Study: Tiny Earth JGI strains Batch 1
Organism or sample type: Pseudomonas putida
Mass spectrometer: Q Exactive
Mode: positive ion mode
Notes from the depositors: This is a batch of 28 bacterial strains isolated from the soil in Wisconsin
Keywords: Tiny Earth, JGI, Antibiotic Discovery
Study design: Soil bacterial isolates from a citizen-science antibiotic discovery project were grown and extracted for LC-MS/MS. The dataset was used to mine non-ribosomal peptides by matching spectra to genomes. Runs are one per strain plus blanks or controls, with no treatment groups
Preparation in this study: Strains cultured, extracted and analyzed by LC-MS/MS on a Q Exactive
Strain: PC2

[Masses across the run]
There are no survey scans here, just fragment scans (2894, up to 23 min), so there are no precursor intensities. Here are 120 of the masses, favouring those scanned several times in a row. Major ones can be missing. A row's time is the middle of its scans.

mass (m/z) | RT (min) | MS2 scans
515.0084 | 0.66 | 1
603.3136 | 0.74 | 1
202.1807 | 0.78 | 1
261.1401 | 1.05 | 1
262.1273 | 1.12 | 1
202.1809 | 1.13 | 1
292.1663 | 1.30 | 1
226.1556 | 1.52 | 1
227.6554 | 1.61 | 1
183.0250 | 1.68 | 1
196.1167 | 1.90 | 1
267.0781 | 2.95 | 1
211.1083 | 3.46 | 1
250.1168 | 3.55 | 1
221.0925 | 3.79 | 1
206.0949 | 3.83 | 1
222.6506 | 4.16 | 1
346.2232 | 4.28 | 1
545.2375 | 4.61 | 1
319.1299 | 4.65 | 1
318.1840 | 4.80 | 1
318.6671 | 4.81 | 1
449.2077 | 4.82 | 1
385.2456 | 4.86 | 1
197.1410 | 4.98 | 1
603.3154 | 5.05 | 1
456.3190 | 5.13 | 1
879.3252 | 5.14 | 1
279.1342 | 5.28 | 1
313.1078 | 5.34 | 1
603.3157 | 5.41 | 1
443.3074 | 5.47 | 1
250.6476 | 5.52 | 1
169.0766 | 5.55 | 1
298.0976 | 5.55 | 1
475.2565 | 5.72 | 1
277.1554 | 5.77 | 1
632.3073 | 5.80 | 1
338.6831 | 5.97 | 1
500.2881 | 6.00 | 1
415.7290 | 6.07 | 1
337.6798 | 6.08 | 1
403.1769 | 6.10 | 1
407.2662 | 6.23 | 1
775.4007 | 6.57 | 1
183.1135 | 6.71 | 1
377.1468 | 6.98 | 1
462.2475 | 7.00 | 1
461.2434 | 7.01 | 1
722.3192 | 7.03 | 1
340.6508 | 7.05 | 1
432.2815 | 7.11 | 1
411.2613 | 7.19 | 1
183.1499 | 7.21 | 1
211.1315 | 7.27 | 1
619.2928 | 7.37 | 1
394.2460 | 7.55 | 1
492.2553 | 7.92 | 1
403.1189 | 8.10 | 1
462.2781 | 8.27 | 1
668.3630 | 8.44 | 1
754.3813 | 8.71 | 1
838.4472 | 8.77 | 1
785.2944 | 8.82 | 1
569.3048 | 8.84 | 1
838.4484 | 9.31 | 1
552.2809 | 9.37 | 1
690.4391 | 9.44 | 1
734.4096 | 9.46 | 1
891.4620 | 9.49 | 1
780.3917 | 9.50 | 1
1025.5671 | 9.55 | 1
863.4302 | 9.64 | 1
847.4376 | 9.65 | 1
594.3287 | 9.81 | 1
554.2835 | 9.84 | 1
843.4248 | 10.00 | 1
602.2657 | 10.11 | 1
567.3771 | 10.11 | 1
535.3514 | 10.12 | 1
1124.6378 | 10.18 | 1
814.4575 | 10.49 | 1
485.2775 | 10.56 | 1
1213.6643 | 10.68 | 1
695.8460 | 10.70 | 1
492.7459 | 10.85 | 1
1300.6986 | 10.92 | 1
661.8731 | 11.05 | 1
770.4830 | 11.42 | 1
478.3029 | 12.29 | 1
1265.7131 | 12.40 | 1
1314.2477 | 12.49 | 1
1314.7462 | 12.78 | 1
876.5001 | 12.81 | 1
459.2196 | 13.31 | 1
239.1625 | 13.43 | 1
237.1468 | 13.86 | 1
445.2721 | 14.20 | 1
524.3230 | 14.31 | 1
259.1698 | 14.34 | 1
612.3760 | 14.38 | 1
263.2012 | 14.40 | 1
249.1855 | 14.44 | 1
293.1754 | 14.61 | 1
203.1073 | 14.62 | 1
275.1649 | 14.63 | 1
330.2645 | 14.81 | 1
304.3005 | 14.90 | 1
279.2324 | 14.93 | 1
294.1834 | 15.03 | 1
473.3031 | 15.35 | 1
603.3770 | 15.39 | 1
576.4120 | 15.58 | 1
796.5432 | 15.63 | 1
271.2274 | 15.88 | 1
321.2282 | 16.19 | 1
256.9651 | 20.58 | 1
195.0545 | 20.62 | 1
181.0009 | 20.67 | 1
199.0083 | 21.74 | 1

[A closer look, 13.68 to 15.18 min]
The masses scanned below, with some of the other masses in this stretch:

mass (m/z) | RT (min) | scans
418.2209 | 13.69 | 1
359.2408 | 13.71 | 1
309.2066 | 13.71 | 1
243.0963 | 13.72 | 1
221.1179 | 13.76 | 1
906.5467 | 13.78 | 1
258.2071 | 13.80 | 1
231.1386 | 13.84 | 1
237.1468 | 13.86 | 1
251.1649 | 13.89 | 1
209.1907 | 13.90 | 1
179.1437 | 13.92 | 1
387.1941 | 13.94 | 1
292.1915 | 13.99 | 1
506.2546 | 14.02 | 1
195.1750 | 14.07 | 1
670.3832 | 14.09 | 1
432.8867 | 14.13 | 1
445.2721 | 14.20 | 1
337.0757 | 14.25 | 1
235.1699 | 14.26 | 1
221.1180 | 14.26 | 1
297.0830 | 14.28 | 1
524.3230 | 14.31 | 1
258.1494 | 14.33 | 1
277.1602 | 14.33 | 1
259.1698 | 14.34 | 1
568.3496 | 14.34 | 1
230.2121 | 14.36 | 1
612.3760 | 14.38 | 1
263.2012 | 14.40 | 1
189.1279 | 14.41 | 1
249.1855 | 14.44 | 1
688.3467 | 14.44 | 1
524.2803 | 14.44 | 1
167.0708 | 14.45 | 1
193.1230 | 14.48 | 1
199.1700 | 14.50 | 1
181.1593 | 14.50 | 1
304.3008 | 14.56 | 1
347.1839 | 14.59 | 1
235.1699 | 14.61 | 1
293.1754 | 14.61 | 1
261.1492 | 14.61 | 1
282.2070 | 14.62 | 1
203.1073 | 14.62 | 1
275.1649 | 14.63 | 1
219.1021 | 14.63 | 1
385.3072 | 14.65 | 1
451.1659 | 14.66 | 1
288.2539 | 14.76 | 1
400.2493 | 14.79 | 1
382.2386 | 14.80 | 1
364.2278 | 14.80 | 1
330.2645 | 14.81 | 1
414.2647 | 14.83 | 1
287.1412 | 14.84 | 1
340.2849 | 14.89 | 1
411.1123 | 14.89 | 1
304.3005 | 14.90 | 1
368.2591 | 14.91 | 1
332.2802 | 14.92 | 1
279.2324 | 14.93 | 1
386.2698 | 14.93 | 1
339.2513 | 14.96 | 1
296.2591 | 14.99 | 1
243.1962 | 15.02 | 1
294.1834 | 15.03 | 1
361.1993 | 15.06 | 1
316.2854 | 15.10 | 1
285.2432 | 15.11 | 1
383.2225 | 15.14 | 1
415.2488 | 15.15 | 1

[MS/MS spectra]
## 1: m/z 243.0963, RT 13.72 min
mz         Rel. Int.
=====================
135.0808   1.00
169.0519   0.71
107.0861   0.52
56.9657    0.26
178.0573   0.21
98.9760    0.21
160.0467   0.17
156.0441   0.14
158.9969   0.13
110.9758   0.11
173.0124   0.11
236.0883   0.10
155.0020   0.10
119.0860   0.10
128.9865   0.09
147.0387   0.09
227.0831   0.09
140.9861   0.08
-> Unassigned.

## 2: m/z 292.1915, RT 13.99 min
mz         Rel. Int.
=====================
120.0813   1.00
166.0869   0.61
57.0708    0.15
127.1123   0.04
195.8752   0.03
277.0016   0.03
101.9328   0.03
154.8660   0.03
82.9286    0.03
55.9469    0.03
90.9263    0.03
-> Likely Phe-C8:0, CCCCCCCC(=O)NC(Cc1ccccc1)C(=O)O (C17H25NO3, [M+H]+). (p = 0.72). Class: Carboxylic acids and derivatives.
Assigned peaks: 57.0708 C4H9+ from *CCCC; 120.0813 C8H10N+ phenylalanine immonium; 166.0869 C9H12NO2+ from *NC(Cc1ccccc1)C(=O)O
Structure candidates for C17H25NO3 [M+H]+, most likely first: Phe-C8:0, CCCCCCCC(=O)NC(Cc1ccccc1)C(=O)O, p=0.72; not listed, p=0.28

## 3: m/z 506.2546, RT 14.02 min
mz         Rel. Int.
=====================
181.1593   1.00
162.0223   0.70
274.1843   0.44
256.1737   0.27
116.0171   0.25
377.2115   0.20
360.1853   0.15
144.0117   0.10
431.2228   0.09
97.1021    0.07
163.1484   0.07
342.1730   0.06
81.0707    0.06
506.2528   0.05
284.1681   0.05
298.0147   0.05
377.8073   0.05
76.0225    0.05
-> C22H40N3O8S+; most likely C22H39N3O8S as [M+H]+. No structure assigned. (p = 0.80). Class: Carboxylic acids and derivatives.
Assigned peaks: 76.0225 C2H6NS+; 81.0707 C6H9+; 97.1021 C7H13+; 116.0171 C4H6NOS+; 144.0117 C5H6NO2S+; 162.0223 C5H8NO3S+; 163.1484 C12H19+; 181.1593 C12H21O+; 256.1737 C14H26NOS+; 274.1843 C14H28NO2S+; 284.1681 C15H26NO2S+; 360.1853 C17H30NO5S+; 377.2115 C17H33N2O5S+; 431.2228 C20H35N2O6S+ loss of C2H5NO2; 506.2528 C22H40N3O8S+ precursor

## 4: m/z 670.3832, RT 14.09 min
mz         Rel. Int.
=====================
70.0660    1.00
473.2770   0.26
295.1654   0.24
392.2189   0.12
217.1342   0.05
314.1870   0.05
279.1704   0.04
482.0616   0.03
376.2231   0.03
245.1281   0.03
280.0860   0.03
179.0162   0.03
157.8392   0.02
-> C35H52N5O8+; most likely C35H51N5O8 as [M+H]+. No structure assigned. (p = 0.97). Class: Polypeptides.
Assigned peaks: 70.0660 C4H8N+; 217.1342 C13H17N2O+; 295.1654 C15H23N2O4+; 314.1870 C18H24N3O2+; 392.2189 C20H30N3O5+; 473.2770 C25H37N4O5+

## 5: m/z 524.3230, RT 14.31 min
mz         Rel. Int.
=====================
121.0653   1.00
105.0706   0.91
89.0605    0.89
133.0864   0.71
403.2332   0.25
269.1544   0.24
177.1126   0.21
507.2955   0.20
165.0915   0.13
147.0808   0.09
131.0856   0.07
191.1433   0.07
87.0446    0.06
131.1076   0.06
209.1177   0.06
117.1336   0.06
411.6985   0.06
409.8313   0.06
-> Ion formula probably C28H46NO8+. (p = 0.57).
Assigned peaks: 87.0446 C4H7O2+; 105.0706 C8H9+; 121.0653 C8H9O+; 131.0856 C10H11+; 131.1076 C7H15O2+; 147.0808 C10H11O+; 165.0915 C10H13O2+; 191.1433 C13H19O+; 209.1177 C12H17O3+; 269.1544 C18H21O2+; 403.2332 C20H35O8+; 507.2955 C28H43O8+ loss of NH3

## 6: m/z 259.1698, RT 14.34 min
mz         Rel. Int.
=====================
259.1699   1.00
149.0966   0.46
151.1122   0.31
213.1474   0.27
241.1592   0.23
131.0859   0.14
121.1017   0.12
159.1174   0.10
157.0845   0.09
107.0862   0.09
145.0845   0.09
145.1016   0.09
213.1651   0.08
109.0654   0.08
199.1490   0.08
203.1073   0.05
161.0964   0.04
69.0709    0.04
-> Ion formula C17H23O2+; adduct and structure open. (p = 1.00).
Assigned peaks: 69.0709 C5H9+; 107.0862 C8H11+; 109.0654 C7H9O+; 121.1017 C9H13+; 131.0859 C10H11+; 145.1016 C11H13+; 149.0966 C10H13O+; 151.1122 C10H15O+; 159.1174 C12H15+; 161.0964 C11H13O+ loss of C6H10O; 199.1490 C15H19+ loss of C2H4O2; 203.1073 C13H15O2+ loss of C4H8; 213.1651 C16H21+ loss of CH2O2; 241.1592 C17H21O+ loss of H2O; 259.1699 C17H23O2+ precursor

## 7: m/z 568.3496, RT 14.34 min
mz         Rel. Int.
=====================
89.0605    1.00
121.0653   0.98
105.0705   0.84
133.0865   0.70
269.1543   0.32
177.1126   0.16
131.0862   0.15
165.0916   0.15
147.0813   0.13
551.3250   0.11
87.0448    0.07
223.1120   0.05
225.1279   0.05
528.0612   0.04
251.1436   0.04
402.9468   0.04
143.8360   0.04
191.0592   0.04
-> Ion formula C30H50NO9+; adduct and structure open. (p = 0.92).
Assigned peaks: 87.0448 C4H7O2+; 89.0605 C4H9O2+; 105.0705 C8H9+; 121.0653 C8H9O+; 131.0862 C10H11+; 133.0865 C6H13O3+; 147.0813 C10H11O+; 165.0916 C10H13O2+; 177.1126 C8H17O4+; 223.1120 C16H15O+; 225.1279 C16H17O+; 251.1436 C18H19O+; 269.1543 C18H21O2+; 551.3250 C30H47O9+ loss of NH3

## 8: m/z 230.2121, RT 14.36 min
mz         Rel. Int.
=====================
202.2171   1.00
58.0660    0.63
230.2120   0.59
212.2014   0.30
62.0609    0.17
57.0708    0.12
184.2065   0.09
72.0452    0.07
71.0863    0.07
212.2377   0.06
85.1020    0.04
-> C13H28NO2+; most likely C13H27NO2 as [M+H]+. No structure assigned. (p = 0.91).
Assigned peaks: 57.0708 C4H9+; 58.0660 C3H8N+; 62.0609 C2H8NO+; 71.0863 C5H11+; 72.0452 C3H6NO+; 85.1020 C6H13+; 184.2065 C12H26N+ loss of CH2O2; 202.2171 C12H28NO+ loss of CO; 212.2014 C13H26NO+ loss of H2O; 230.2120 C13H28NO2+ precursor

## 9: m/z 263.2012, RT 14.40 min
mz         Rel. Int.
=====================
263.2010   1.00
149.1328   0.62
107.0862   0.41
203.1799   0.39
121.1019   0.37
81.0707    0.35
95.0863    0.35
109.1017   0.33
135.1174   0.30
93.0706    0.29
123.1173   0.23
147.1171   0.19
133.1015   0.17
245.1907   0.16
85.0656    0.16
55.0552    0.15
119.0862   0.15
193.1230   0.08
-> Ion formula C17H27O2+; adduct and structure open. (p = 1.00).
Assigned peaks: 55.0552 C4H7+; 81.0707 C6H9+; 85.0656 C5H9O+; 93.0706 C7H9+; 95.0863 C7H11+; 107.0862 C8H11+; 109.1017 C8H13+; 119.0862 C9H11+; 121.1019 C9H13+; 123.1173 C9H15+; 133.1015 C10H13+; 135.1174 C10H15+; 147.1171 C11H15+; 149.1328 C11H17+; 193.1230 C12H17O2+ loss of C5H10; 203.1799 C15H23+ loss of C2H4O2; 245.1907 C17H25O+ loss of H2O; 263.2010 C17H27O2+ precursor

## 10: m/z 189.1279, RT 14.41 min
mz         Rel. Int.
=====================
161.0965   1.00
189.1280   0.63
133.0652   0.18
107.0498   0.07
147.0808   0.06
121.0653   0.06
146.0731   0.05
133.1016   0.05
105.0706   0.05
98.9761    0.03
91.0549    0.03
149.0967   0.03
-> Ion formula C13H17O+; adduct and structure open. (p = 1.00).
Assigned peaks: 105.0706 C8H9+ loss of C5H8O; 107.0498 C7H7O+ loss of C6H10; 121.0653 C8H9O+ loss of C5H8; 133.0652 C9H9O+ loss of C4H8; 133.1016 C10H13+ loss of C3H4O; 147.0808 C10H11O+ loss of C3H6; 161.0965 C11H13O+ loss of C2H4; 189.1280 C13H17O+ precursor

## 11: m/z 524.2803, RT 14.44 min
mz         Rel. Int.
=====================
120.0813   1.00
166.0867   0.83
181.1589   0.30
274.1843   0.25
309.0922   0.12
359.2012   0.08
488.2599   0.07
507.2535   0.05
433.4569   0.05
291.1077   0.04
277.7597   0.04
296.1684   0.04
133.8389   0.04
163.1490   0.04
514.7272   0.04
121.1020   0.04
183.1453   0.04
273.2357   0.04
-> Ion formula probably C26H42N3O6S+. (p = 0.73).
Assigned peaks: 120.0813 C8H10N+; 163.1490 C12H19+; 166.0867 C9H12NO2+; 181.1589 C12H21O+; 274.1843 C14H28NO2S+; 296.1684 C16H26NO2S+; 309.0922 C14H17N2O4S+; 488.2599 C26H38N3O4S+ loss of 2 H2O; 507.2535 C26H39N2O6S+ loss of NH3

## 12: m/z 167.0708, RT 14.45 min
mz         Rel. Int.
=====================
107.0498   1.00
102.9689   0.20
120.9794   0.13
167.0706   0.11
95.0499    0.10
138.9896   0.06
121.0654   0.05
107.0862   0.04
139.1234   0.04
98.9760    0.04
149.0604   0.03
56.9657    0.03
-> C9H11O3+; most likely C9H10O3 as [M+H]+. No structure assigned. (p = 0.98).
Assigned peaks: 95.0499 C6H7O+ loss of C3H4O2; 107.0498 C7H7O+ loss of C2H4O2; 121.0654 C8H9O+ loss of CH2O2; 167.0706 C9H11O3+ precursor
Structure candidates for C9H10O3 [M+H]+, most likely first: 3-(4-hydroxyphenyl)propionic acid, O=C(O)CCc1ccc(O)cc1, p=0.10; methyl 4-hydroxyphenylacetate, COC(=O)Cc1ccc(O)cc1, p=0.04; not listed, p=0.86

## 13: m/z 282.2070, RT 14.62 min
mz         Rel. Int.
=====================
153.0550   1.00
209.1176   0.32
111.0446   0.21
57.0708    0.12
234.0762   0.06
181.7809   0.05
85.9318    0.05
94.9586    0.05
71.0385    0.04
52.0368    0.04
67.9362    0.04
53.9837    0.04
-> C16H28NO3+; most likely C16H24O3 as [M+NH4]+. No structure assigned. (p = 0.95).
Assigned peaks: 57.0708 C4H9+; 111.0446 C6H7O2+; 153.0550 C8H9O3+; 209.1176 C12H17O3+ loss of C4H11N
Structure candidates for C16H24O3 [M+NH4]+, most likely first: (3,5-ditert-butyl-4-hydroxyphenyl) acetate, CC(=O)Oc1cc(C(C)(C)C)c(O)c(C(C)(C)C)c1, p=0.13; not listed, p=0.87

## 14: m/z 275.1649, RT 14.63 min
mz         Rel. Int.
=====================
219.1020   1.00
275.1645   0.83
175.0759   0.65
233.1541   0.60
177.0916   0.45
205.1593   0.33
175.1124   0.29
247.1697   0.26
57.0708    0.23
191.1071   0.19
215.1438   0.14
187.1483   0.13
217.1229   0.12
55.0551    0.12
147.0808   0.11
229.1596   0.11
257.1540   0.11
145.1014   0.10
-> Ion formula C17H23O3+; adduct and structure open. (p = 0.99).
Assigned peaks: 55.0551 C4H7+; 57.0708 C4H9+; 145.1014 C11H13+; 147.0808 C10H11O+; 175.0759 C11H11O2+; 175.1124 C12H15O+; 177.0916 C11H13O2+ loss of C6H10O; 187.1483 C14H19+ loss of C3H4O3; 191.1071 C12H15O2+ loss of C5H8O; 205.1593 C14H21O+ loss of C3H2O2; 215.1438 C15H19O+ loss of C2H4O2; 217.1229 C14H17O2+ loss of C3H6O; 219.1020 C13H15O3+ loss of C4H8; 229.1596 C16H21O+ loss of CH2O2; 233.1541 C15H21O2+ loss of C2H2O; 247.1697 C16H23O2+ loss of CO; 257.1540 C17H21O2+ loss of H2O; 275.1645 C17H23O3+ precursor

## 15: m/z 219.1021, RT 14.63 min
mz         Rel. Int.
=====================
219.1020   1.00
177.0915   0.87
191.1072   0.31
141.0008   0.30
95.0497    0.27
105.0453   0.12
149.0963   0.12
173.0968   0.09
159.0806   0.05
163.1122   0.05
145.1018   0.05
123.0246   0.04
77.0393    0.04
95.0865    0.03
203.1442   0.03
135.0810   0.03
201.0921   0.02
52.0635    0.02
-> Ion formula C13H15O3+; adduct and structure open. (p = 1.00).
Assigned peaks: 77.0393 C6H5+; 95.0497 C6H7O+; 145.1018 C11H13+ loss of C2H2O3; 149.0963 C10H13O+ loss of C3H2O2; 159.0806 C11H11O+ loss of C2H4O2; 163.1122 C11H15O+ loss of C2O2; 173.0968 C12H13O+ loss of CH2O2; 177.0915 C11H13O2+ loss of C2H2O; 191.1072 C12H15O2+ loss of CO; 219.1020 C13H15O3+ precursor
Structure candidates for C13H16O4 [M+H-H2O]+, most likely first: CC12CCC(=O)C(CCC(=O)O)=C1CCC2=O, p=0.08; CC1(C)CC(=O)C2=C(C1)OC1OC(=O)CC21C, p=0.04; not listed, p=0.88

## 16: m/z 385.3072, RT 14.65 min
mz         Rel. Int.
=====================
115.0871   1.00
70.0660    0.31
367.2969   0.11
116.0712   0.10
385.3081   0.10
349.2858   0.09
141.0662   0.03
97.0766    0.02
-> C21H41N2O4+; most likely C21H40N2O4 as [M+H]+. No structure assigned. (p = 0.89). Class: Carboxylic acids and derivatives.
Assigned peaks: 70.0660 C4H8N+; 115.0871 C5H11N2O+; 116.0712 C5H10NO2+; 349.2858 C21H37N2O2+ loss of 2 H2O; 367.2969 C21H39N2O3+ loss of H2O; 385.3081 C21H41N2O4+ precursor

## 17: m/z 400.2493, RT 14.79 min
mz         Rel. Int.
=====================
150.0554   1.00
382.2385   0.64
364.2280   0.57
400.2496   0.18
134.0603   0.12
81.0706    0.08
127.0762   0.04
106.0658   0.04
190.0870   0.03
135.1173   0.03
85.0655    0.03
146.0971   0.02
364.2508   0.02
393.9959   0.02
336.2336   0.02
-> Ion formula C24H34NO4+; adduct and structure open. (p = 0.99).
Assigned peaks: 81.0706 C6H9+; 127.0762 C7H11O2+; 134.0603 C8H8NO+; 150.0554 C8H8NO2+; 364.2280 C24H30NO2+ loss of 2 H2O; 382.2385 C24H32NO3+ loss of H2O; 400.2496 C24H34NO4+ precursor

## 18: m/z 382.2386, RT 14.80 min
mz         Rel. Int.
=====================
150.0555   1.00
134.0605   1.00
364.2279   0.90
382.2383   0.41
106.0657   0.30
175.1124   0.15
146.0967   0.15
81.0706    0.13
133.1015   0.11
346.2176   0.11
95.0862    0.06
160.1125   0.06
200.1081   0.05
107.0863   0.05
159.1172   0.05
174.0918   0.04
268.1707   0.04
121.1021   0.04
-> Ion formula C24H32NO3+; adduct and structure open. (p = 0.99).
Assigned peaks: 81.0706 C6H9+; 95.0862 C7H11+; 106.0657 C7H8N+; 107.0863 C8H11+; 133.1015 C10H13+; 134.0605 C8H8NO+; 146.0967 C10H12N+; 150.0555 C8H8NO2+; 159.1172 C12H15+; 160.1125 C11H14N+; 174.0918 C11H12NO+; 175.1124 C12H15O+; 200.1081 C13H14NO+; 346.2176 C24H28NO+ loss of 2 H2O; 364.2279 C24H30NO2+ loss of H2O; 382.2383 C24H32NO3+ precursor

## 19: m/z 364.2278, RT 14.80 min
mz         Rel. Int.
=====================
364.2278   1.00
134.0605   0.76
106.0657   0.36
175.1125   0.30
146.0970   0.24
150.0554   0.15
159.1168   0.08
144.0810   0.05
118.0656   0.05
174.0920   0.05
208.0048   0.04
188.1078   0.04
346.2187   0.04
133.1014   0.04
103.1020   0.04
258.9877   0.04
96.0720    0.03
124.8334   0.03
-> Ion formula C24H30NO2+; adduct and structure open. (p = 0.99).
Assigned peaks: 106.0657 C7H8N+; 118.0656 C8H8N+; 133.1014 C10H13+; 134.0605 C8H8NO+; 144.0810 C10H10N+; 146.0970 C10H12N+; 150.0554 C8H8NO2+; 159.1168 C12H15+; 174.0920 C11H12NO+; 175.1125 C12H15O+; 188.1078 C12H14NO+; 346.2187 C24H28NO+ loss of H2O; 364.2278 C24H30NO2+ precursor

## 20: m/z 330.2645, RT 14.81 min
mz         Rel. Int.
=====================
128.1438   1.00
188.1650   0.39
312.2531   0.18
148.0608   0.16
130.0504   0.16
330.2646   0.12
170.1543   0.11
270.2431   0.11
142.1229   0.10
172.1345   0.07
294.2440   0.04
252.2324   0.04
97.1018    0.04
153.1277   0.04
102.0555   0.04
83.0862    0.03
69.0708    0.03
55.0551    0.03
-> C18H36NO4+; most likely C18H35NO4 as [M+H]+. No structure assigned. (p = 0.98).
Assigned peaks: 128.1438 C8H18N+; 130.0504 C5H8NO3+; 142.1229 C8H16NO+; 148.0608 C5H10NO4+; 170.1543 C10H20NO+; 172.1345 C9H18NO2+; 188.1650 C10H22NO2+; 252.2324 C16H30NO+ loss of C2H6O3; 270.2431 C16H32NO2+ loss of C2H4O2; 294.2440 C18H32NO2+ loss of 2 H2O; 330.2646 C18H36NO4+ precursor

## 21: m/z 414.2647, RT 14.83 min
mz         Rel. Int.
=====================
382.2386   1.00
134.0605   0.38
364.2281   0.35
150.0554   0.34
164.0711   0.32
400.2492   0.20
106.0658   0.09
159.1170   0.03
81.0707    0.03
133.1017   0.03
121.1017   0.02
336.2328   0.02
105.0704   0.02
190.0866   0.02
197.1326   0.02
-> Ion formula C25H36NO4+; adduct and structure open. (p = 0.99).
Assigned peaks: 106.0658 C7H8N+; 134.0605 C8H8NO+; 150.0554 C8H8NO2+; 164.0711 C9H10NO2+; 364.2281 C24H30NO2+; 382.2386 C24H32NO3+ loss of CH4O; 400.2492 C24H34NO4+ loss of CH2

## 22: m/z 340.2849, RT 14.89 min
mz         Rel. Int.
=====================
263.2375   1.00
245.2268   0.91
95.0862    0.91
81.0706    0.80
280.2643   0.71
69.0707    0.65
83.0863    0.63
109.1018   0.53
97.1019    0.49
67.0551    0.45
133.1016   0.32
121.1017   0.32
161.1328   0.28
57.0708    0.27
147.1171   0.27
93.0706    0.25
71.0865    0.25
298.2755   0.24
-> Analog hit: Neodihydroprotolichesterinic acid | CC1C(=O)OC(CCCCCCCCCC(C)(C)C)C1C(=O)O | [M+CH3CN+H]+ | delta -27.9949 | -CO. So [M+CH3CN+H]+ of C18H34O3. Treat the relationship as a lead only.
Assigned peaks: 57.0708 C4H9+; 67.0551 C5H7+; 69.0707 C5H9+; 71.0865 C5H11+; 81.0706 C6H9+; 83.0863 C6H11+; 93.0706 C7H9+; 95.0862 C7H11+; 97.1019 C7H13+; 109.1018 C8H13+; 121.1017 C9H13+; 133.1016 C10H13+; 147.1171 C11H15+; 161.1328 C12H17+; 245.2268 C18H29+; 263.2375 C18H31O+ loss of C2H7NO2

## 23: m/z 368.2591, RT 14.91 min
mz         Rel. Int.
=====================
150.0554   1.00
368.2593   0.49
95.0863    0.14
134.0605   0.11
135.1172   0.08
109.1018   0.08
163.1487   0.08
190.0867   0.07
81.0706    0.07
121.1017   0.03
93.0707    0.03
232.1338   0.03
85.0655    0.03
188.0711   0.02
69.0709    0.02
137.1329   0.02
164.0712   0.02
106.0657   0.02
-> Ion formula C24H34NO2+; adduct and structure open. (p = 1.00). Class: Prenol lipids.
Assigned peaks: 81.0706 C6H9+; 95.0863 C7H11+; 109.1018 C8H13+; 134.0605 C8H8NO+; 135.1172 C10H15+; 150.0554 C8H8NO2+; 163.1487 C12H19+; 190.0867 C11H12NO2+; 368.2593 C24H34NO2+ precursor

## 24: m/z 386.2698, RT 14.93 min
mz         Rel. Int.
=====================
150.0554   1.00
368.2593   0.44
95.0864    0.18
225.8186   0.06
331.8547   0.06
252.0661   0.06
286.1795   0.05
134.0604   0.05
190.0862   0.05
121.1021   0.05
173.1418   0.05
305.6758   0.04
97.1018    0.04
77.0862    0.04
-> C24H36NO3+; most likely C24H35NO3 as [M+H]+. No structure assigned. (p = 0.81).
Assigned peaks: 95.0864 C7H11+; 97.1018 C7H13+; 121.1021 C9H13+; 134.0604 C8H8NO+; 150.0554 C8H8NO2+; 190.0862 C11H12NO2+; 368.2593 C24H34NO2+ loss of H2O
Structure candidates for C24H35NO3 [M+H]+, most likely first: CCC1(C)C(C)CCC2C(C)(C)C(O)CCC21Oc1cccc2c(O)[nH]cc12, p=0.17; not listed, p=0.83

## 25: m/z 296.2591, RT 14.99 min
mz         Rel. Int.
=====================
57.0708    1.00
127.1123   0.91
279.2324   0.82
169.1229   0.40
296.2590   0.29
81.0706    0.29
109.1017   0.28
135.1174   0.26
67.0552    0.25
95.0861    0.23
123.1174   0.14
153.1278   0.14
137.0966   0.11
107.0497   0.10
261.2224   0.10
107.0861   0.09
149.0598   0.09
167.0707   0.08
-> Ion formula C18H34NO2+; adduct and structure open. (p = 0.99).
Assigned peaks: 57.0708 C4H9+; 67.0552 C5H7+; 81.0706 C6H9+; 95.0861 C7H11+; 107.0497 C7H7O+; 107.0861 C8H11+; 109.1017 C8H13+; 123.1174 C9H15+; 127.1123 C8H15O+; 135.1174 C10H15+; 137.0966 C9H13O+; 153.1278 C10H17O+; 169.1229 C10H17O2+; 261.2224 C18H29O+ loss of H2O + NH3; 279.2324 C18H31O2+ loss of NH3; 296.2590 C18H34NO2+ precursor

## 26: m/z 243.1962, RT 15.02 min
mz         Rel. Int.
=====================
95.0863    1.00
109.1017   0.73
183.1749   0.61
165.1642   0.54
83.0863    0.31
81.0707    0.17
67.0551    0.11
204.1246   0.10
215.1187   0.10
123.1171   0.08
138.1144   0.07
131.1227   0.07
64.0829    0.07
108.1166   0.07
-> Ion formula C14H27O3+; adduct and structure open. (p = 1.00).
Assigned peaks: 67.0551 C5H7+; 81.0707 C6H9+; 83.0863 C6H11+; 95.0863 C7H11+; 109.1017 C8H13+; 123.1171 C9H15+; 165.1642 C12H21+ loss of C2H6O3; 183.1749 C12H23O+ loss of C2H4O2

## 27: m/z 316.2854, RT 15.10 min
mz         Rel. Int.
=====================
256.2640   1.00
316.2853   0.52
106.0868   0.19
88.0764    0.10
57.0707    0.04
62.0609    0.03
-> Ion formula C18H38NO3+; adduct and structure open. (p = 1.00).
Assigned peaks: 57.0707 C4H9+; 88.0764 C4H10NO+; 106.0868 C4H12NO2+; 256.2640 C16H34NO+ loss of C2H4O2; 316.2853 C18H38NO3+ precursor

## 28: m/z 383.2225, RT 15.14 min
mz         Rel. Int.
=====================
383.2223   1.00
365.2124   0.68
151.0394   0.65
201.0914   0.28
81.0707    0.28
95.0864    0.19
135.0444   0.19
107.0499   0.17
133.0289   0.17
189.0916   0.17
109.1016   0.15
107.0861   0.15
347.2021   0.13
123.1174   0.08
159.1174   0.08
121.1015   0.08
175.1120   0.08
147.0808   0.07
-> Ion formula C24H31O4+; adduct and structure open. (p = 1.00).
Assigned peaks: 81.0707 C6H9+; 95.0864 C7H11+; 107.0499 C7H7O+; 107.0861 C8H11+; 109.1016 C8H13+; 121.1015 C9H13+; 123.1174 C9H15+; 133.0289 C8H5O2+; 135.0444 C8H7O2+; 147.0808 C10H11O+; 151.0394 C8H7O3+; 159.1174 C12H15+; 175.1120 C12H15O+; 189.0916 C12H13O2+; 201.0914 C13H13O2+; 347.2021 C24H27O2+ loss of 2 H2O; 365.2124 C24H29O3+ loss of H2O; 383.2223 C24H31O4+ precursor

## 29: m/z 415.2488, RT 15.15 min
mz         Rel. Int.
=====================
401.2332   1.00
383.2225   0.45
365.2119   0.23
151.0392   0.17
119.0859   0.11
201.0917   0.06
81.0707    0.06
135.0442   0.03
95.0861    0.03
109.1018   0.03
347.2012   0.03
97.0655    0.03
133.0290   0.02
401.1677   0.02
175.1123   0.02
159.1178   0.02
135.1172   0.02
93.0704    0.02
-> Ion formula C25H35O5+; adduct and structure open. (p = 1.00).
Assigned peaks: 81.0707 C6H9+; 119.0859 C9H11+; 151.0392 C8H7O3+; 201.0917 C13H13O2+; 365.2119 C24H29O3+; 383.2225 C24H31O4+ loss of CH4O; 401.2332 C24H33O5+ loss of CH2

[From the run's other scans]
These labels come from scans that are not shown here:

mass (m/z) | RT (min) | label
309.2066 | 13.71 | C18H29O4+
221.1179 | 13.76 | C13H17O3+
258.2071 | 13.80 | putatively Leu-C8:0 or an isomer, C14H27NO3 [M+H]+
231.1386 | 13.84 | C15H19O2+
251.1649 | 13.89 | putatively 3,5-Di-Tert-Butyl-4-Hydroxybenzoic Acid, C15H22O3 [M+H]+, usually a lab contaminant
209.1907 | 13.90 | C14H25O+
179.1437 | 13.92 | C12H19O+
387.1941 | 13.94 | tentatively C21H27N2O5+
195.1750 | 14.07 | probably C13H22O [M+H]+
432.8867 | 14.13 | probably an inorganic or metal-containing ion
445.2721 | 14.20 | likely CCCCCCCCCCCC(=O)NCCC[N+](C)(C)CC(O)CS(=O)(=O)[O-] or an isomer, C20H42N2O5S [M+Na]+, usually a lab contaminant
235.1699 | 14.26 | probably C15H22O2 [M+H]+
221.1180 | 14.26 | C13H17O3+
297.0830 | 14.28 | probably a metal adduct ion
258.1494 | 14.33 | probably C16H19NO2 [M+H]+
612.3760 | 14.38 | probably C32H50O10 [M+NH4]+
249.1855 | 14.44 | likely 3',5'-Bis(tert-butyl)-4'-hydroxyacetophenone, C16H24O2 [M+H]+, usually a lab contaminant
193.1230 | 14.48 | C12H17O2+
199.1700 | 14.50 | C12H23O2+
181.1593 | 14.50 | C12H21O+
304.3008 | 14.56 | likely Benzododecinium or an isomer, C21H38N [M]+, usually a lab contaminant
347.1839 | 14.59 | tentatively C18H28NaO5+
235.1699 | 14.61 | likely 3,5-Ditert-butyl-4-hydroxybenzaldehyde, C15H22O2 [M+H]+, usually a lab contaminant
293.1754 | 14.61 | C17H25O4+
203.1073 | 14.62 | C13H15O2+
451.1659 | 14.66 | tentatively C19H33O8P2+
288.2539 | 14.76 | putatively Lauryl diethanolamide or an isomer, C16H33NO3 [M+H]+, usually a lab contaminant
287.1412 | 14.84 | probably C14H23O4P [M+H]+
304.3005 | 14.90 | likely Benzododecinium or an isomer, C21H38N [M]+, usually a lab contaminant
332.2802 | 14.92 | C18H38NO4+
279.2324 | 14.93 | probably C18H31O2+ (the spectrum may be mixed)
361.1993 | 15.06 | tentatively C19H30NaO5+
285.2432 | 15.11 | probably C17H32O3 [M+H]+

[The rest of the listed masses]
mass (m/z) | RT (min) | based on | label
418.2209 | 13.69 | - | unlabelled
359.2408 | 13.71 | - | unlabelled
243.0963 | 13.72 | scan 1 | unlabelled
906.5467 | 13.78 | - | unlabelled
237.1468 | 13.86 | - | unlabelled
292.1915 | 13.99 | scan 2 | likely Phe-C8:0, C17H25NO3 [M+H]+
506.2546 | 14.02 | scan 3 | probably C22H39N3O8S [M+H]+
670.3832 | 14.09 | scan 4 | probably C35H51N5O8 [M+H]+
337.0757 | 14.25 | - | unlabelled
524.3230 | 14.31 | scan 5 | tentatively C28H46NO8+
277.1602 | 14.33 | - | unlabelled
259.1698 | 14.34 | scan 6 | C17H23O2+
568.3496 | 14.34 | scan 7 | C30H50NO9+
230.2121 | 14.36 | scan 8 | probably C13H27NO2 [M+H]+
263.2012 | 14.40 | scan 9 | C17H27O2+
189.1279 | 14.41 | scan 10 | C13H17O+
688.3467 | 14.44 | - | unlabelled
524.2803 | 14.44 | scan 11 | tentatively C26H42N3O6S+
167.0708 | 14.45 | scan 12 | probably C9H10O3 [M+H]+
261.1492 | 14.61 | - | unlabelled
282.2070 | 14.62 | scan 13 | probably C16H24O3 [M+NH4]+
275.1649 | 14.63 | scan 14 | C17H23O3+
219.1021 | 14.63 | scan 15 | C13H15O3+
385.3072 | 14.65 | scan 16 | probably C21H40N2O4 [M+H]+
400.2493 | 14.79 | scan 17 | C24H34NO4+
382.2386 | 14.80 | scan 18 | C24H32NO3+
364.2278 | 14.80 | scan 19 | C24H30NO2+
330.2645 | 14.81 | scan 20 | probably C18H35NO4 [M+H]+
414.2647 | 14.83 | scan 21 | C25H36NO4+
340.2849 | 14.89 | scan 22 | probably C18H34O3 [M+CH3CN+H]+
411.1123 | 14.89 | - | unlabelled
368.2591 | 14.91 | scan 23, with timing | probably [M+H-H2O]+ of the molecule that gives 386.2698 (C24H35NO3)
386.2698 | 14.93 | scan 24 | probably C24H35NO3 [M+H]+
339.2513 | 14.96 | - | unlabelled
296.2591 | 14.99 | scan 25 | C18H34NO2+
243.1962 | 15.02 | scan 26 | C14H27O3+
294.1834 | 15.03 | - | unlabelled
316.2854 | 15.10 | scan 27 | C18H38NO3+
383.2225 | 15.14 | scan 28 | C24H31O4+
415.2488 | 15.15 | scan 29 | C25H35O5+

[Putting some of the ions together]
- At 14.93 min, 2 masses probably come from one molecule, C24H35NO3: 386.2698 [M+H]+ and 368.2591 [M+H-H2O]+.